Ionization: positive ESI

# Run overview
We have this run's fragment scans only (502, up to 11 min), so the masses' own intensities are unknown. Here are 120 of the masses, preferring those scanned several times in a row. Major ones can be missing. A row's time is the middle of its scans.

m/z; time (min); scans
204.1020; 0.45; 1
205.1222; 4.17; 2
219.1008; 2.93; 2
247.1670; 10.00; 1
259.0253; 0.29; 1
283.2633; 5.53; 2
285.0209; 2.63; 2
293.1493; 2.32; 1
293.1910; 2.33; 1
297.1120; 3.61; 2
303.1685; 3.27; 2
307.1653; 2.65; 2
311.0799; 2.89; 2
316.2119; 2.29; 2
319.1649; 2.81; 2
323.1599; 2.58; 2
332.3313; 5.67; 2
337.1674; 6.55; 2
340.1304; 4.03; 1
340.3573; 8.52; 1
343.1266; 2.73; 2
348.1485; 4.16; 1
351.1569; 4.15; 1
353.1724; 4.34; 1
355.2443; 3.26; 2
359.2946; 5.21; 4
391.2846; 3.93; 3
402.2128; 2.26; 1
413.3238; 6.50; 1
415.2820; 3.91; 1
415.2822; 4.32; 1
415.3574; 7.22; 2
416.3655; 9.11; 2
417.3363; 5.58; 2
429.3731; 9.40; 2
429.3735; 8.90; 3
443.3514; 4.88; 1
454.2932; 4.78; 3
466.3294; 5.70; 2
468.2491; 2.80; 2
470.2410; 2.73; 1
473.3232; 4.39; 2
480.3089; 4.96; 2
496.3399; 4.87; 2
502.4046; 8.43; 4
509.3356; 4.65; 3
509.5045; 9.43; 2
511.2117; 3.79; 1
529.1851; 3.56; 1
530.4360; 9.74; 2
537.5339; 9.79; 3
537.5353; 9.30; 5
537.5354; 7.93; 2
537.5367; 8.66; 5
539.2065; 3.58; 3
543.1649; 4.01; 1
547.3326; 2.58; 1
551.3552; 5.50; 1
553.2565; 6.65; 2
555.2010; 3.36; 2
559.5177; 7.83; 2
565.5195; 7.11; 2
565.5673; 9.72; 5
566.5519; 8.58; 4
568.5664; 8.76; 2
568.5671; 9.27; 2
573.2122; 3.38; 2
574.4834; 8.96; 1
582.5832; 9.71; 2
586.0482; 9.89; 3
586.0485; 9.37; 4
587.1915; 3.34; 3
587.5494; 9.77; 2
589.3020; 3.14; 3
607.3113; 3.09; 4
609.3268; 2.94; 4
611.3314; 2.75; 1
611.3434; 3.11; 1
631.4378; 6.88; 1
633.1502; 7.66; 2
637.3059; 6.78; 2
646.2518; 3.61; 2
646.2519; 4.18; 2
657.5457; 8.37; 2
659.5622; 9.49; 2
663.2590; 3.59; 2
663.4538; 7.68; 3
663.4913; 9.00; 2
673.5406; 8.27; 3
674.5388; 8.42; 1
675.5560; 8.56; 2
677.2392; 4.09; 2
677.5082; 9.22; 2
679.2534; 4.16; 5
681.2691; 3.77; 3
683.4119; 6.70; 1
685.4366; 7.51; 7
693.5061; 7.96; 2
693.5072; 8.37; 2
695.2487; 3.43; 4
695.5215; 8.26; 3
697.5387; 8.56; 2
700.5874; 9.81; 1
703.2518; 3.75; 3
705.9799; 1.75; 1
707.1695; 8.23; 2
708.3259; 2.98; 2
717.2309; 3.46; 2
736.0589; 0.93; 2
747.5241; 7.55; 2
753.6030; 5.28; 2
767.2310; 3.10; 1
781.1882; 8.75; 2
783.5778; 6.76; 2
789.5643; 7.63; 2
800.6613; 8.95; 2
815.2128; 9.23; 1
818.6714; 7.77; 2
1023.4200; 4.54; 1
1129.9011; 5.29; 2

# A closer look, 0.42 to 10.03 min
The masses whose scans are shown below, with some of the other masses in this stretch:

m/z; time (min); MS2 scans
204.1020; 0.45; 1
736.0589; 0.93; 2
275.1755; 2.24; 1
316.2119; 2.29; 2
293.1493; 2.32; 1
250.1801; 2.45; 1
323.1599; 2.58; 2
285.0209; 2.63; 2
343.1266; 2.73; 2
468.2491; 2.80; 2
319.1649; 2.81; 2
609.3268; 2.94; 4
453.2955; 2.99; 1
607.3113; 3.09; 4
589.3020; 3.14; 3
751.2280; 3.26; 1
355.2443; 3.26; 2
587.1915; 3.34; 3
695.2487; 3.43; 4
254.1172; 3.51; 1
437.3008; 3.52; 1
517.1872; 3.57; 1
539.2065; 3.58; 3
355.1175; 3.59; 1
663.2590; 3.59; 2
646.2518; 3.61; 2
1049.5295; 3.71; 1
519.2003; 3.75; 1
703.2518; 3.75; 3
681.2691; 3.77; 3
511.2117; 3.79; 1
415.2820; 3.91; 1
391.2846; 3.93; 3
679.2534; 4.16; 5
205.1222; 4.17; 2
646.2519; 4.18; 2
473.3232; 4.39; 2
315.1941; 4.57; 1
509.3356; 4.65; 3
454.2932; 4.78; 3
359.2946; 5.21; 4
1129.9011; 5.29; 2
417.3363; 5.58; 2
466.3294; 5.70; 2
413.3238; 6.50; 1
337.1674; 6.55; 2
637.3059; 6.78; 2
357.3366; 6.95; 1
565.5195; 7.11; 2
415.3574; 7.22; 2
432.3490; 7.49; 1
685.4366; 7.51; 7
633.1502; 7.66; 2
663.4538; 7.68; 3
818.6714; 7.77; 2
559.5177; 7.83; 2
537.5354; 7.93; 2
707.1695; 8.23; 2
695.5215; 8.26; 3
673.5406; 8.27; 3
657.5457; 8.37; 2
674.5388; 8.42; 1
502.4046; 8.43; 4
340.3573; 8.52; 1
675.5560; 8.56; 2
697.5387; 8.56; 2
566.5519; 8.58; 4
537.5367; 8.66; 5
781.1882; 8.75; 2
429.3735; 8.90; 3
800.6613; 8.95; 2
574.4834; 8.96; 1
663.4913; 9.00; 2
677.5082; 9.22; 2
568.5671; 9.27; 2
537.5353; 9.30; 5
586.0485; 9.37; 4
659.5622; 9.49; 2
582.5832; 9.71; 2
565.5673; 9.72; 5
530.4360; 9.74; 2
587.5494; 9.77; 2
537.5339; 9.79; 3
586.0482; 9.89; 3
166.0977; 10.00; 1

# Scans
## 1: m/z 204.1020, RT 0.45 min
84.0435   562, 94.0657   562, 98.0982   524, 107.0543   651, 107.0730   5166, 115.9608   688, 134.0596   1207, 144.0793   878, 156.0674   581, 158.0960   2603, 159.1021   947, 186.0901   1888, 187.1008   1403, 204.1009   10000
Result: Ion formula C12H14NO2+; adduct and structure open.
Ranked candidates for C12H13NO2 [M+H]+: Cc1ccc(Cc2ccc(CO)o2)cn1 (in silico) 11% | something else 89%
Assigned peaks: m/z 84.0435 C4H6NO+ (C8H8O lost) | m/z 94.0657 C6H8N+ (C6H6O2 lost) | m/z 107.0730 C7H9N+• | m/z 134.0596 C8H8NO+ (C4H6O lost) | m/z 158.0960 C11H12N+ (CH2O2 lost) | m/z 186.0901 C12H12NO+ (H2O lost) | m/z 204.1009 C12H14NO2+ (precursor)

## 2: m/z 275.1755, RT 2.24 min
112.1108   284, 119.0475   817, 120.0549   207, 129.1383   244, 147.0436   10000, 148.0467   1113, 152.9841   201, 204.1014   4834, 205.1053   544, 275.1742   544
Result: [M+H]+ of C16H22N2O2, probably O=C(C=Cc1ccc(O)cc1)NCCCN1CCCC1.
Ranked candidates for C16H22N2O2 [M+H]+: O=C(C=Cc1ccc(O)cc1)NCCCN1CCCC1 74% | something else 26%
Assigned peaks: m/z 147.0436 C9H7O2+ coumaroyl acylium | m/z 204.1014 C12H14NO2+ (C4H9N lost) | m/z 275.1742 C16H23N2O2+ (precursor)

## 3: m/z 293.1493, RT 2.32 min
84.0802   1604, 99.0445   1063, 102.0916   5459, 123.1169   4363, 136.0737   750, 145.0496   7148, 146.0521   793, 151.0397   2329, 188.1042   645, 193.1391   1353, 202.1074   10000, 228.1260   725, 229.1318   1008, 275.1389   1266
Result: Formula only (level 4): C15H20N2O4, [M+H]+.
Assigned peaks: m/z 84.0802 C5H10N+ | m/z 99.0445 C5H7O2+ (C10H14N2O2 lost) | m/z 102.0916 C5H12NO+ (C10H9NO3 lost) | m/z 123.1169 C9H15+ (C6H6N2O4 lost) | m/z 145.0496 C6H9O4+ (C9H12N2 lost) | m/z 202.1074 C9H16NO4+ (C6H5N lost) | m/z 275.1389 C15H19N2O3+ (H2O lost)

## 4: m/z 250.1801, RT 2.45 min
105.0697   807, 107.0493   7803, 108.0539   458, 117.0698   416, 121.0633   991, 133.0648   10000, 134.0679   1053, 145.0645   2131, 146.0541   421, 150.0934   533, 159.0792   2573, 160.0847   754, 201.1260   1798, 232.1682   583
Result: [M+H]+, C15H23NO2, CNCC(c1ccc(O)cc1)C1(O)CCCCC1, N,O-Didesvenlafaxine [level 2].
Assigned peaks: m/z 105.0697 C8H9+ (C7H15NO2 lost) | m/z 107.0493 C7H7O+ (C8H17NO lost) | m/z 133.0648 C9H9O+ (C6H15NO lost) | m/z 201.1260 C14H17O+

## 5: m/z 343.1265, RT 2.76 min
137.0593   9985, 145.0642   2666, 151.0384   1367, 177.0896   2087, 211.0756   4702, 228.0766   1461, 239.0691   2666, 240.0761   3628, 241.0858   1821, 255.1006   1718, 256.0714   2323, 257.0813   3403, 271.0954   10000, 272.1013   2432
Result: Not annotated.

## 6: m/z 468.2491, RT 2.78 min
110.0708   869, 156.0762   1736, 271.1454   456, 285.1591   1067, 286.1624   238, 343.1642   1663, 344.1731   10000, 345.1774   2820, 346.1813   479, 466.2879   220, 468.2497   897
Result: Ion formula C26H34N3O5+; adduct and structure open. Possibly formed in the source.
Assigned peaks: m/z 110.0708 C5H8N3+ | m/z 156.0762 C6H10N3O2+ | m/z 285.1591 C17H21N2O2+ (C9H13NO3 lost) | m/z 343.1642 C19H23N2O4+ (C7H11NO lost) | m/z 344.1731 C19H24N2O4+• | m/z 468.2497 C26H34N3O5+ (precursor)

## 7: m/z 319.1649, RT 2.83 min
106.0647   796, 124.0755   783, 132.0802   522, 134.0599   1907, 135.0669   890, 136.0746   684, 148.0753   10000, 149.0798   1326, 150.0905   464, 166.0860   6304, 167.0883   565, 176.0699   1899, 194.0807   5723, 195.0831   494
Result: C17H23N2O4+; most likely C17H22N2O4 as [M+H]+. No structure assigned.
Assigned peaks: m/z 106.0647 C7H8N+ | m/z 124.0755 C7H10NO+ (C10H13NO3 lost) | m/z 132.0802 C9H10N+ (C8H13NO4 lost) | m/z 134.0599 C8H8NO+ (C9H15NO3 lost) | m/z 136.0746 C8H10NO+ (C9H13NO3 lost) | m/z 148.0753 C9H10NO+ (C8H13NO3 lost) | m/z 150.0905 C9H12NO+ (C8H11NO3 lost) | m/z 166.0860 C9H12NO2+ (C8H11NO2 lost) | m/z 176.0699 C10H10NO2+ (C7H13NO2 lost) | m/z 194.0807 C10H12NO3+ (C7H11NO lost)

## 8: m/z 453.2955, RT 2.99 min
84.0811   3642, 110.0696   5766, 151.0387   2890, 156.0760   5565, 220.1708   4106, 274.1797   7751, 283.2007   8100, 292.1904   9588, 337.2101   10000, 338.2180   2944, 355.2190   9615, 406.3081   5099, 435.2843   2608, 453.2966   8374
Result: Neutral losses: H2O to 435.2843. By mass alone: 156.0760 C6H10N3O2+, 84.0811 C5H10N+.

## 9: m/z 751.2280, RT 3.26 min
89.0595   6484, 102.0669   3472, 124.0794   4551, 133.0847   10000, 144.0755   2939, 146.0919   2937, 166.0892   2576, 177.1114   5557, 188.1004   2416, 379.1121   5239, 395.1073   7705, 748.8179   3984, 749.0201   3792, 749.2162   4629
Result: By mass alone: 146.0919 C5H12N3O2+, 89.0595 C4H9O2+.

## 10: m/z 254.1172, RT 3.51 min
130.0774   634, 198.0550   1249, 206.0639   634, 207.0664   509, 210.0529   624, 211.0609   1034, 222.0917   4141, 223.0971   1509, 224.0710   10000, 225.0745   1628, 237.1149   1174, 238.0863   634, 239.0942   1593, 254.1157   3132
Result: C16H16NO2+; most likely C16H15NO2 as [M+H]+. No structure assigned.
Ranked candidates for C16H15NO2 [M+H]+: 5,10-dimethoxy-4-methylbenzo[g]quinoline, COc1c2ccccc2c(OC)c2c(C)ccnc12 8% | 7-methoxy-9,9-dimethylacridin-2-one, COc1ccc2c(c1)C(C)(C)C1=CC(=O)C=CC1=N2 4% | something else 88%
Assigned peaks: m/z 198.0550 C12H8NO2+ (C4H8 lost) | m/z 222.0917 C15H12NO+ (CH4O lost) | m/z 224.0710 C14H10NO2+ (C2H6 lost) | m/z 237.1149 C16H15NO+• | m/z 238.0863 C15H12NO2+ (CH4 lost) | m/z 239.0942 C15H13NO2+• | m/z 254.1157 C16H16NO2+ (precursor)

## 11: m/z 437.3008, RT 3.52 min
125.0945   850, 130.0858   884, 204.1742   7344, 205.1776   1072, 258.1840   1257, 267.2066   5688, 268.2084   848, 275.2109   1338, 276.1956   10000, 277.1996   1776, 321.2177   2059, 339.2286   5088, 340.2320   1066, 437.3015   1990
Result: Tentative composition C24H41N2O5+.
Assigned peaks: m/z 130.0858 C6H12NO2+ | m/z 204.1742 C14H22N+ | m/z 258.1840 C17H24NO+ (C7H17NO4 lost) | m/z 267.2066 C15H27N2O2+ (C9H14O3 lost) | m/z 275.2109 C17H27N2O+ (C7H14O4 lost) | m/z 276.1956 C17H26NO2+ (C7H15NO3 lost) | m/z 321.2177 C18H29N2O3+ (C6H12O2 lost) | m/z 437.3015 C24H41N2O5+ (precursor)

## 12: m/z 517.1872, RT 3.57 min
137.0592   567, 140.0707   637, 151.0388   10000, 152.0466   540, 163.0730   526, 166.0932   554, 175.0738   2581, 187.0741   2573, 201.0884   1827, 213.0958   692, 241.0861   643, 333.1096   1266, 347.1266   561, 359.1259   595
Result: Tentative composition C30H29O8+.
Assigned peaks: m/z 137.0592 C8H9O2+ | m/z 151.0388 C8H7O3+ | m/z 187.0741 C12H11O2+ | m/z 213.0958 C7H17O7+ | m/z 241.0861 C15H13O3+ | m/z 347.1266 C22H19O4+ (C8H10O4 lost) | m/z 359.1259 C23H19O4+ (C7H10O4 lost)

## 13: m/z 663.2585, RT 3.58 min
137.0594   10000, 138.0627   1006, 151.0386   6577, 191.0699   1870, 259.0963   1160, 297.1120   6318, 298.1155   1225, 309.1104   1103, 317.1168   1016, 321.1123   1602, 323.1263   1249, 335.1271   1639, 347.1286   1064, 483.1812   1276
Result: Tentative composition C40H39O9+.
Assigned peaks: m/z 137.0594 C8H9O2+ | m/z 151.0386 C8H7O3+ | m/z 191.0699 C11H11O3+ | m/z 259.0963 C15H15O4+ | m/z 297.1120 C18H17O4+ | m/z 309.1104 C19H17O4+ | m/z 317.1168 C21H17O3+ | m/z 321.1123 C20H17O4+ | m/z 323.1263 C20H19O4+ | m/z 335.1271 C21H19O4+ | m/z 483.1812 C30H27O6+ (C10H12O3 lost)

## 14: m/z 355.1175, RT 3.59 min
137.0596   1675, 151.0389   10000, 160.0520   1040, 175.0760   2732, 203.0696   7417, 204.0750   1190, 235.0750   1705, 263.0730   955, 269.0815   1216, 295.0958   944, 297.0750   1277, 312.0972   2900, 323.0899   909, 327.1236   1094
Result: C20H19O6+; most likely C20H18O6 as [M+H]+. No structure assigned.
Ranked candidates for C20H18O6 [M+H]+: Preussidone, COc1cc(C2=CC(=O)C(C)(c3ccc(O)c(OC)c3)C2=O)ccc1O 18% | COc1cc(C2Oc3c(OC)cc(C=CC=O)cc3C2C=O)ccc1O 8% | COc1cc(C=C(C=O)C(C=O)=Cc2ccc(O)c(OC)c2)ccc1O 5% | COc1cc(-c2oc(-c3ccc(O)c(OC)c3)c(C=O)c2C)ccc1O (in silico) 3% | something else 66%
Assigned peaks: m/z 137.0596 C8H9O2+ | m/z 151.0389 C8H7O3+ | m/z 160.0520 C10H8O2+• | m/z 203.0696 C12H11O3+ (C8H8O3 lost) | m/z 235.0750 C16H11O2+ (C4H8O4 lost) | m/z 295.0958 C18H15O4+ (C2H4O2 lost) | m/z 297.0750 C17H13O5+ (C3H6O lost) | m/z 323.0899 C19H15O5+ (CH4O lost)

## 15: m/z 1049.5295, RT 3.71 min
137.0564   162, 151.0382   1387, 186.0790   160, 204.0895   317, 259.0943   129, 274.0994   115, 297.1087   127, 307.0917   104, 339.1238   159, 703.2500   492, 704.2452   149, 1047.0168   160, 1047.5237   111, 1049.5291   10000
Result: C52H82NaO20+; most likely C52H82O20 as [M+Na]+. No structure assigned. Another ion of the same compound would help confirm this.
Assigned peaks: m/z 137.0564 C6H10NaO2+ | m/z 151.0382 C8H7O3+ | m/z 259.0943 C13H16NaO4+ | m/z 297.1087 C16H18NaO4+

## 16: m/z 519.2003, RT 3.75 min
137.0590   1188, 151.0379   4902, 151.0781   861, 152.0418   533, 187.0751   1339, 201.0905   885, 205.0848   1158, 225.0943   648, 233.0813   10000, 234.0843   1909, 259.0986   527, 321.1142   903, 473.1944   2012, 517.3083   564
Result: Tentative composition C30H31O8+.
Assigned peaks: m/z 137.0590 C8H9O2+ | m/z 151.0379 C8H7O3+ | m/z 187.0751 C12H11O2+ | m/z 201.0905 C13H13O2+ | m/z 205.0848 C12H13O3+ | m/z 233.0813 C13H13O4+ | m/z 473.1944 C29H29O6+ (CH2O2 lost)

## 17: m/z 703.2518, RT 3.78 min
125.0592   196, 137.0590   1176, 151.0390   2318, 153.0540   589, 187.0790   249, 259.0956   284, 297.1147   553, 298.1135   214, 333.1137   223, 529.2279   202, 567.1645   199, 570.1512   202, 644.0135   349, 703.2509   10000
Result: Tentatively Ramonanin B, (rel)-, C=C1C(c2ccc(O)c(OC)c2)OC(c2ccc(O)c(OC)c2)C12CCC1=C(C2)C(c2ccc(O)c(OC)c2)OC1c1ccc(O)c(OC)c1 (C40H40O10, [M+Na]+).
Ranked candidates for C40H40O10 [M+Na]+: Ramonanin B, (rel)-, C=C1C(c2ccc(O)c(OC)c2)OC(c2ccc(O)c(OC)c2)C12CCC1=C(C2)C(c2ccc(O)c(OC)c2)OC1c1ccc(O)c(OC)c1 53% | something else 47%
Assigned peaks: m/z 125.0592 C7H9O2+ | m/z 137.0590 C8H9O2+ | m/z 151.0390 C8H7O3+ | m/z 153.0540 C8H9O3+ | m/z 259.0956 C15H15O4+ | m/z 333.1137 C12H22NaO9+ | m/z 567.1645 C33H27O9+ (C7H13NaO lost) | m/z 703.2509 C40H40NaO10+ (precursor)

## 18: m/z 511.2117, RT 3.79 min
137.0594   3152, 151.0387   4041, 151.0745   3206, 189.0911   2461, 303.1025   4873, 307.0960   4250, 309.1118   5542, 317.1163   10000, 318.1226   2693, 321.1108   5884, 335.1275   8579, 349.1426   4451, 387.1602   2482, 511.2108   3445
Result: Reads as calcium adduct ion (CaC18H39N4O8S+).

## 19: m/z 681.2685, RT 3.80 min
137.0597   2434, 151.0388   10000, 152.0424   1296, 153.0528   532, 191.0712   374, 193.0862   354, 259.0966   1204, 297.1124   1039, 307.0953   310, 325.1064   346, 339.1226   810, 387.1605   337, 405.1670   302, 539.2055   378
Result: Comes out with scan 17, and the two masses fit one molecule, C40H40O10, as [M+Na]+ there and [M+H]+ here. Tentatively Ramonanin B, (rel)-, C=C1C(c2ccc(O)c(OC)c2)OC(c2ccc(O)c(OC)c2)C12CCC1=C(C2)C(c2ccc(O)c(OC)c2)OC1c1ccc(O)c(OC)c1 (C40H40O10, [M+H]+).
Ranked candidates for C40H40O10 [M+H]+: Ramonanin B, (rel)-, C=C1C(c2ccc(O)c(OC)c2)OC(c2ccc(O)c(OC)c2)C12CCC1=C(C2)C(c2ccc(O)c(OC)c2)OC1c1ccc(O)c(OC)c1 68% | something else 32%
Assigned peaks: m/z 137.0597 C8H9O2+ | m/z 151.0388 C8H7O3+ | m/z 259.0966 C15H15O4+ | m/z 297.1124 C18H17O4+ | m/z 339.1226 C20H19O5+

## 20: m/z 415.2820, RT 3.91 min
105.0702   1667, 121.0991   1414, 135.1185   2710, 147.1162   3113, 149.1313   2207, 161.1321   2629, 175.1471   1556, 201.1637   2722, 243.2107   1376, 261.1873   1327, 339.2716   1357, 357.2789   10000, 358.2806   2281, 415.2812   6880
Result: Ion formula C24H40NaO4+; adduct and structure open. Likely class: Steroids and steroid derivatives.
Assigned peaks: m/z 105.0702 C8H9+ | m/z 147.1162 C11H15+ | m/z 149.1313 C11H17+ | m/z 161.1321 C12H17+ | m/z 175.1471 C13H19+ | m/z 201.1637 C15H21+ | m/z 243.2107 C18H27+ (C6H13NaO4 lost) | m/z 357.2789 C24H37O2+ | m/z 415.2812 C24H40NaO4+ (precursor)

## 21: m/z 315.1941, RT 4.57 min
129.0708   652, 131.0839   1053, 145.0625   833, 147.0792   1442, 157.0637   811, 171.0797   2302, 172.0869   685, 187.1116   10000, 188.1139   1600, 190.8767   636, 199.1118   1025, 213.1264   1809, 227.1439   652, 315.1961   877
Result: Tentative composition C18H28NaO3+. Another ion of the same compound would help confirm this.
Assigned peaks: m/z 145.0625 C8H10NaO+ (C10H18O2 lost) | m/z 147.0792 C10H11O+ (C8H17NaO2 lost) | m/z 157.0637 C11H9O+ | m/z 171.0797 C12H11O+ | m/z 187.1116 C13H15O+ | m/z 213.1264 C15H17O+ | m/z 315.1961 C18H28NaO3+ (precursor)

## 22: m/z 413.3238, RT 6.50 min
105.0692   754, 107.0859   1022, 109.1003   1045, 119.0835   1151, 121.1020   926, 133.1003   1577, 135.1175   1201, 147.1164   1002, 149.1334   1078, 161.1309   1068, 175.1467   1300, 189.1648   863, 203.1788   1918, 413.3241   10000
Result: By mass alone: 147.1164 C11H15+, 133.1003 C10H13+, 109.1003 C8H13+, 107.0859 C8H11+, 105.0692 C8H9+.

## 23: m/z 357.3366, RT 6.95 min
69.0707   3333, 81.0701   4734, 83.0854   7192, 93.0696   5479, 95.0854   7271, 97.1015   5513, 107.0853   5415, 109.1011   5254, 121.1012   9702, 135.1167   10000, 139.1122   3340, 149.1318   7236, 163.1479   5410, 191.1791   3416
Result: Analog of Methyl 12-hydroxyoctadecanoate (CCCCCCC(O)CCCCCCCCCCC(=O)OC); mass difference +42.0470, +C3H6. So [M+H]+ of C22H44O3. Likely change: C3H6 more (longer chain). Treat the relationship as a lead only.
Assigned peaks: m/z 69.0707 C5H9+ | m/z 81.0701 C6H9+ | m/z 83.0854 C6H11+ | m/z 93.0696 C7H9+ | m/z 95.0854 C7H11+ | m/z 97.1015 C7H13+ | m/z 107.0853 C8H11+ | m/z 109.1011 C8H13+ | m/z 121.1012 C9H13+ | m/z 135.1167 C10H15+ | m/z 139.1122 C9H15O+ | m/z 149.1318 C11H17+ | m/z 163.1479 C12H19+ | m/z 191.1791 C14H23+

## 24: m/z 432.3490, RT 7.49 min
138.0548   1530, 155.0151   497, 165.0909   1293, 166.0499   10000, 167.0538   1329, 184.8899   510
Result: C27H46NO3+; most likely C27H45NO3 as [M+H]+. No structure assigned.
Assigned peaks: m/z 138.0548 C7H8NO2+ | m/z 165.0909 C10H13O2+ | m/z 166.0499 C8H8NO3+

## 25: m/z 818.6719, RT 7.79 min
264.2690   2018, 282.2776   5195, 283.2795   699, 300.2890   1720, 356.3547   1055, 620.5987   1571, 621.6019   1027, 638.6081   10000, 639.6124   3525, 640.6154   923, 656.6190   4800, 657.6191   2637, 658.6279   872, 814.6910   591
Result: C46H92NO10+; most likely C46H91NO10 as [M+H]+. No structure assigned. Likely class: Sphingolipids.
Assigned peaks: m/z 264.2690 C18H34N+ | m/z 282.2776 C18H36NO+ | m/z 300.2890 C18H38NO2+ | m/z 620.5987 C40H78NO3+ (C6H14O7 lost) | m/z 638.6081 C40H80NO4+ (C6H12O6 lost) | m/z 656.6190 C40H82NO5+ (C6H10O5 lost) | m/z 657.6191 C44H81O3+

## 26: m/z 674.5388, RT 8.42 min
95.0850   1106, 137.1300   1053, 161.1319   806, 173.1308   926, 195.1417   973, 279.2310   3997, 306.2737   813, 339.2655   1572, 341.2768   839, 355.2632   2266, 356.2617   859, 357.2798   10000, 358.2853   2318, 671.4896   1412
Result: By mass alone: 161.1319 C12H17+, 95.0850 C7H11+.

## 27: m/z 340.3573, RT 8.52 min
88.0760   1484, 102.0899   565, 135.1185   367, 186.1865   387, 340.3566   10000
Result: Ion formula C22H46NO+; adduct and structure open.
Ranked candidates for C22H45NO [M+H]+: N-octadecylbutanamide, CCCCCCCCCCCCCCCCCCNC(=O)CCC 22% | 4-octadecylmorpholine, CCCCCCCCCCCCCCCCCCN1CCOCC1 8% | Docosanamide, CCCCCCCCCCCCCCCCCCCCCC(N)=O 7% | N-butyloctadecanamide, CCCCCCCCCCCCCCCCCC(=O)NCCCC 4% | something else 59%
Assigned peaks: m/z 88.0760 C4H10NO+ | m/z 340.3566 C22H46NO+ (precursor)

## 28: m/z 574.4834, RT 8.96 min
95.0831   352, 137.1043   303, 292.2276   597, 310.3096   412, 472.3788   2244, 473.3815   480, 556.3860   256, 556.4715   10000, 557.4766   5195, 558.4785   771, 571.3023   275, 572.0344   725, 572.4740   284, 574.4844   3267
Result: Tentative composition C36H64NO4+.
Assigned peaks: m/z 292.2276 C18H30NO2+ | m/z 310.3096 C20H40NO+ | m/z 472.3788 C30H50NO3+ (C6H14O lost) | m/z 556.4715 C36H62NO3+ (H2O lost) | m/z 574.4844 C36H64NO4+ (precursor)

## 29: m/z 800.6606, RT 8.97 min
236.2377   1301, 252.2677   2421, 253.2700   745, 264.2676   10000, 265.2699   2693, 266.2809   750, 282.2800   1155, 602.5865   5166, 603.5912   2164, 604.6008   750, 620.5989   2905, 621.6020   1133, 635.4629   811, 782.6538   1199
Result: C46H90NO9+; most likely C46H89NO9 as [M+H]+. No structure assigned. Likely class: Fatty Acyls.
Assigned peaks: m/z 236.2377 C16H30N+ | m/z 252.2677 C17H34N+ | m/z 264.2676 C18H34N+ | m/z 602.5865 C40H76NO2+ (C6H14O7 lost) | m/z 604.6008 C40H78NO2+ (C6H12O7 lost) | m/z 620.5989 C40H78NO3+ (C6H12O6 lost)

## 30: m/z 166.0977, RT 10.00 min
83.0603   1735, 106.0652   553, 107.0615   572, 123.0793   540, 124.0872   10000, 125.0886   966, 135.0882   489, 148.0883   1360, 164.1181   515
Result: C8H12N3O+; most likely C8H11N3O as [M+H]+. No structure assigned.
Ranked candidates for C8H11N3O [M+H]+: N-(4,6-dimethylpyrimidin-2-yl)acetamide, CC(=O)Nc1nc(C)cc(C)n1 5% | N-(2,5-dimethylpyrimidin-4-yl)acetamide, CC(=O)Nc1nc(C)ncc1C (in silico) 5% | something else 90%
Assigned peaks: m/z 83.0603 C4H7N2+ (C4H5NO lost) | m/z 106.0652 C7H8N+ (CH4N2O lost) | m/z 124.0872 C6H10N3+ (C2H2O lost)

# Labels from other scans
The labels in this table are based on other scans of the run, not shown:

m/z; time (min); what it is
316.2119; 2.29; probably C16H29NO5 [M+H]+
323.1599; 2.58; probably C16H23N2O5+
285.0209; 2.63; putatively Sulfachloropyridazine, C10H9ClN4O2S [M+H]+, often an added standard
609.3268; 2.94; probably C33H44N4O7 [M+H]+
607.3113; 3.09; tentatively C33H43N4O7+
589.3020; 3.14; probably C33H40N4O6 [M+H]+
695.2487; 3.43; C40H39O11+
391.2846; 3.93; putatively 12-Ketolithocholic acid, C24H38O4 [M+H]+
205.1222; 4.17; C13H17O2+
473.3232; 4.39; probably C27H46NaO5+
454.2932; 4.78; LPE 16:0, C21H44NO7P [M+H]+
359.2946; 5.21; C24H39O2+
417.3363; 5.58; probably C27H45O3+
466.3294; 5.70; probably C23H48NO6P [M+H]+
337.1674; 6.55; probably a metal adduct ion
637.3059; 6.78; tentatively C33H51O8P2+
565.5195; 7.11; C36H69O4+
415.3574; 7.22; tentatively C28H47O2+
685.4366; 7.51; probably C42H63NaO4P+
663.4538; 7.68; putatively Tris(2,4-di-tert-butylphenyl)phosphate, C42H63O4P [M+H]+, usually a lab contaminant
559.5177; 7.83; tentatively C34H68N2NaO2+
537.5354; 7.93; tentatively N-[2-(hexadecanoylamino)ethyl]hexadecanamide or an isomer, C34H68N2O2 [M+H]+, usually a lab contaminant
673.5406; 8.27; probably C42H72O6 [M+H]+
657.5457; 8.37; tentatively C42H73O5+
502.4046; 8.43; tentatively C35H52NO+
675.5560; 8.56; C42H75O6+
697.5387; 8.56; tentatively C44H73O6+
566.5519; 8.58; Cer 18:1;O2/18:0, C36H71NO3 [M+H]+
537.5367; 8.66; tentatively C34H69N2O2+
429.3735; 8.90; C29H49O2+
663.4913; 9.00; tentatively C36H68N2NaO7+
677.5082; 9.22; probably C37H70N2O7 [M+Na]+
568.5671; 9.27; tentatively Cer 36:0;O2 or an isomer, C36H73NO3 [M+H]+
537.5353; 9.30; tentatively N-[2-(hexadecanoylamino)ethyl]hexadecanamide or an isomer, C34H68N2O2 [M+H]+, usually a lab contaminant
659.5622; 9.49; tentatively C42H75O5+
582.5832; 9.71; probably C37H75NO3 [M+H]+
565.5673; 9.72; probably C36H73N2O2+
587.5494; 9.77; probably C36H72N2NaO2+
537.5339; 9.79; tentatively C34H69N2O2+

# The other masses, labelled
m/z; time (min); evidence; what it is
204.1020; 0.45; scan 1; C12H14NO2+
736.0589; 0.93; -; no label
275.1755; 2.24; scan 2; likely O=C(C=Cc1ccc(O)cc1)NCCCN1CCCC1, C16H22N2O2 [M+H]+
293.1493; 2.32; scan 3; probably C15H20N2O4 [M+H]+
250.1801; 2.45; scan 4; putatively N,O-Didesvenlafaxine, C15H23NO2 [M+H]+
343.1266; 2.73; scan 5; no label
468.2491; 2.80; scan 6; probably C26H34N3O5+
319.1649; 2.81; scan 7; probably C17H22N2O4 [M+H]+
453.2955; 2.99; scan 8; no label
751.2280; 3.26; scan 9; no label
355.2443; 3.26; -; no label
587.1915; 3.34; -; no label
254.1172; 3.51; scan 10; probably C16H15NO2 [M+H]+
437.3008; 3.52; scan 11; tentatively C24H41N2O5+
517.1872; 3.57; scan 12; tentatively C30H29O8+
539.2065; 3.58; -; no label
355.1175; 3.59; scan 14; probably C20H18O6 [M+H]+
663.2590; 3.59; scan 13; tentatively C40H39O9+
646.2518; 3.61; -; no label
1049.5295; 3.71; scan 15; probably C52H82O20 [M+Na]+
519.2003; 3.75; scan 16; tentatively C30H31O8+
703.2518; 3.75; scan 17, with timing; probably [M+Na]+ of the molecule that gives 681.2691 (tentatively Ramonanin B, (rel)-)
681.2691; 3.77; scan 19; tentatively Ramonanin B, (rel)-, C40H40O10 [M+H]+
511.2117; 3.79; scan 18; probably a calcium adduct ion
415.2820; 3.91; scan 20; C24H40NaO4+
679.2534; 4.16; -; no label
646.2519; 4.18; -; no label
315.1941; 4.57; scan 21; tentatively C18H28NaO3+
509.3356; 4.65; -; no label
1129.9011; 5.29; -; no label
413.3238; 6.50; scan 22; no label
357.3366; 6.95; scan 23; probably C22H44O3 [M+H]+
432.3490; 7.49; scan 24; probably C27H45NO3 [M+H]+
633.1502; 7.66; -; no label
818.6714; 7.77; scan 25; probably C46H91NO10 [M+H]+
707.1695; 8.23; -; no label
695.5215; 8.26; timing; probably [M+Na]+ of the molecule that gives 673.5406 (C42H72O6)
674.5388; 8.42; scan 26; no label
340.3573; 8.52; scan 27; C22H46NO+
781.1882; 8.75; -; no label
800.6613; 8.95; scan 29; probably C46H89NO9 [M+H]+
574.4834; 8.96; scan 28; tentatively C36H64NO4+
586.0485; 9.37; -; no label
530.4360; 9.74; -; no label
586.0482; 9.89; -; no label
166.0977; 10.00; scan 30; probably C8H11N3O [M+H]+

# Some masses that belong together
- At 3.77 min, 2 masses probably come from one molecule, tentatively Ramonanin B, (rel)- (C40H40O10): 681.2691 [M+H]+ and 703.2518 [M+Na]+.
- At 8.27 min, 2 masses probably come from one molecule, C42H72O6: 673.5406 [M+H]+ and 695.5215 [M+Na]+.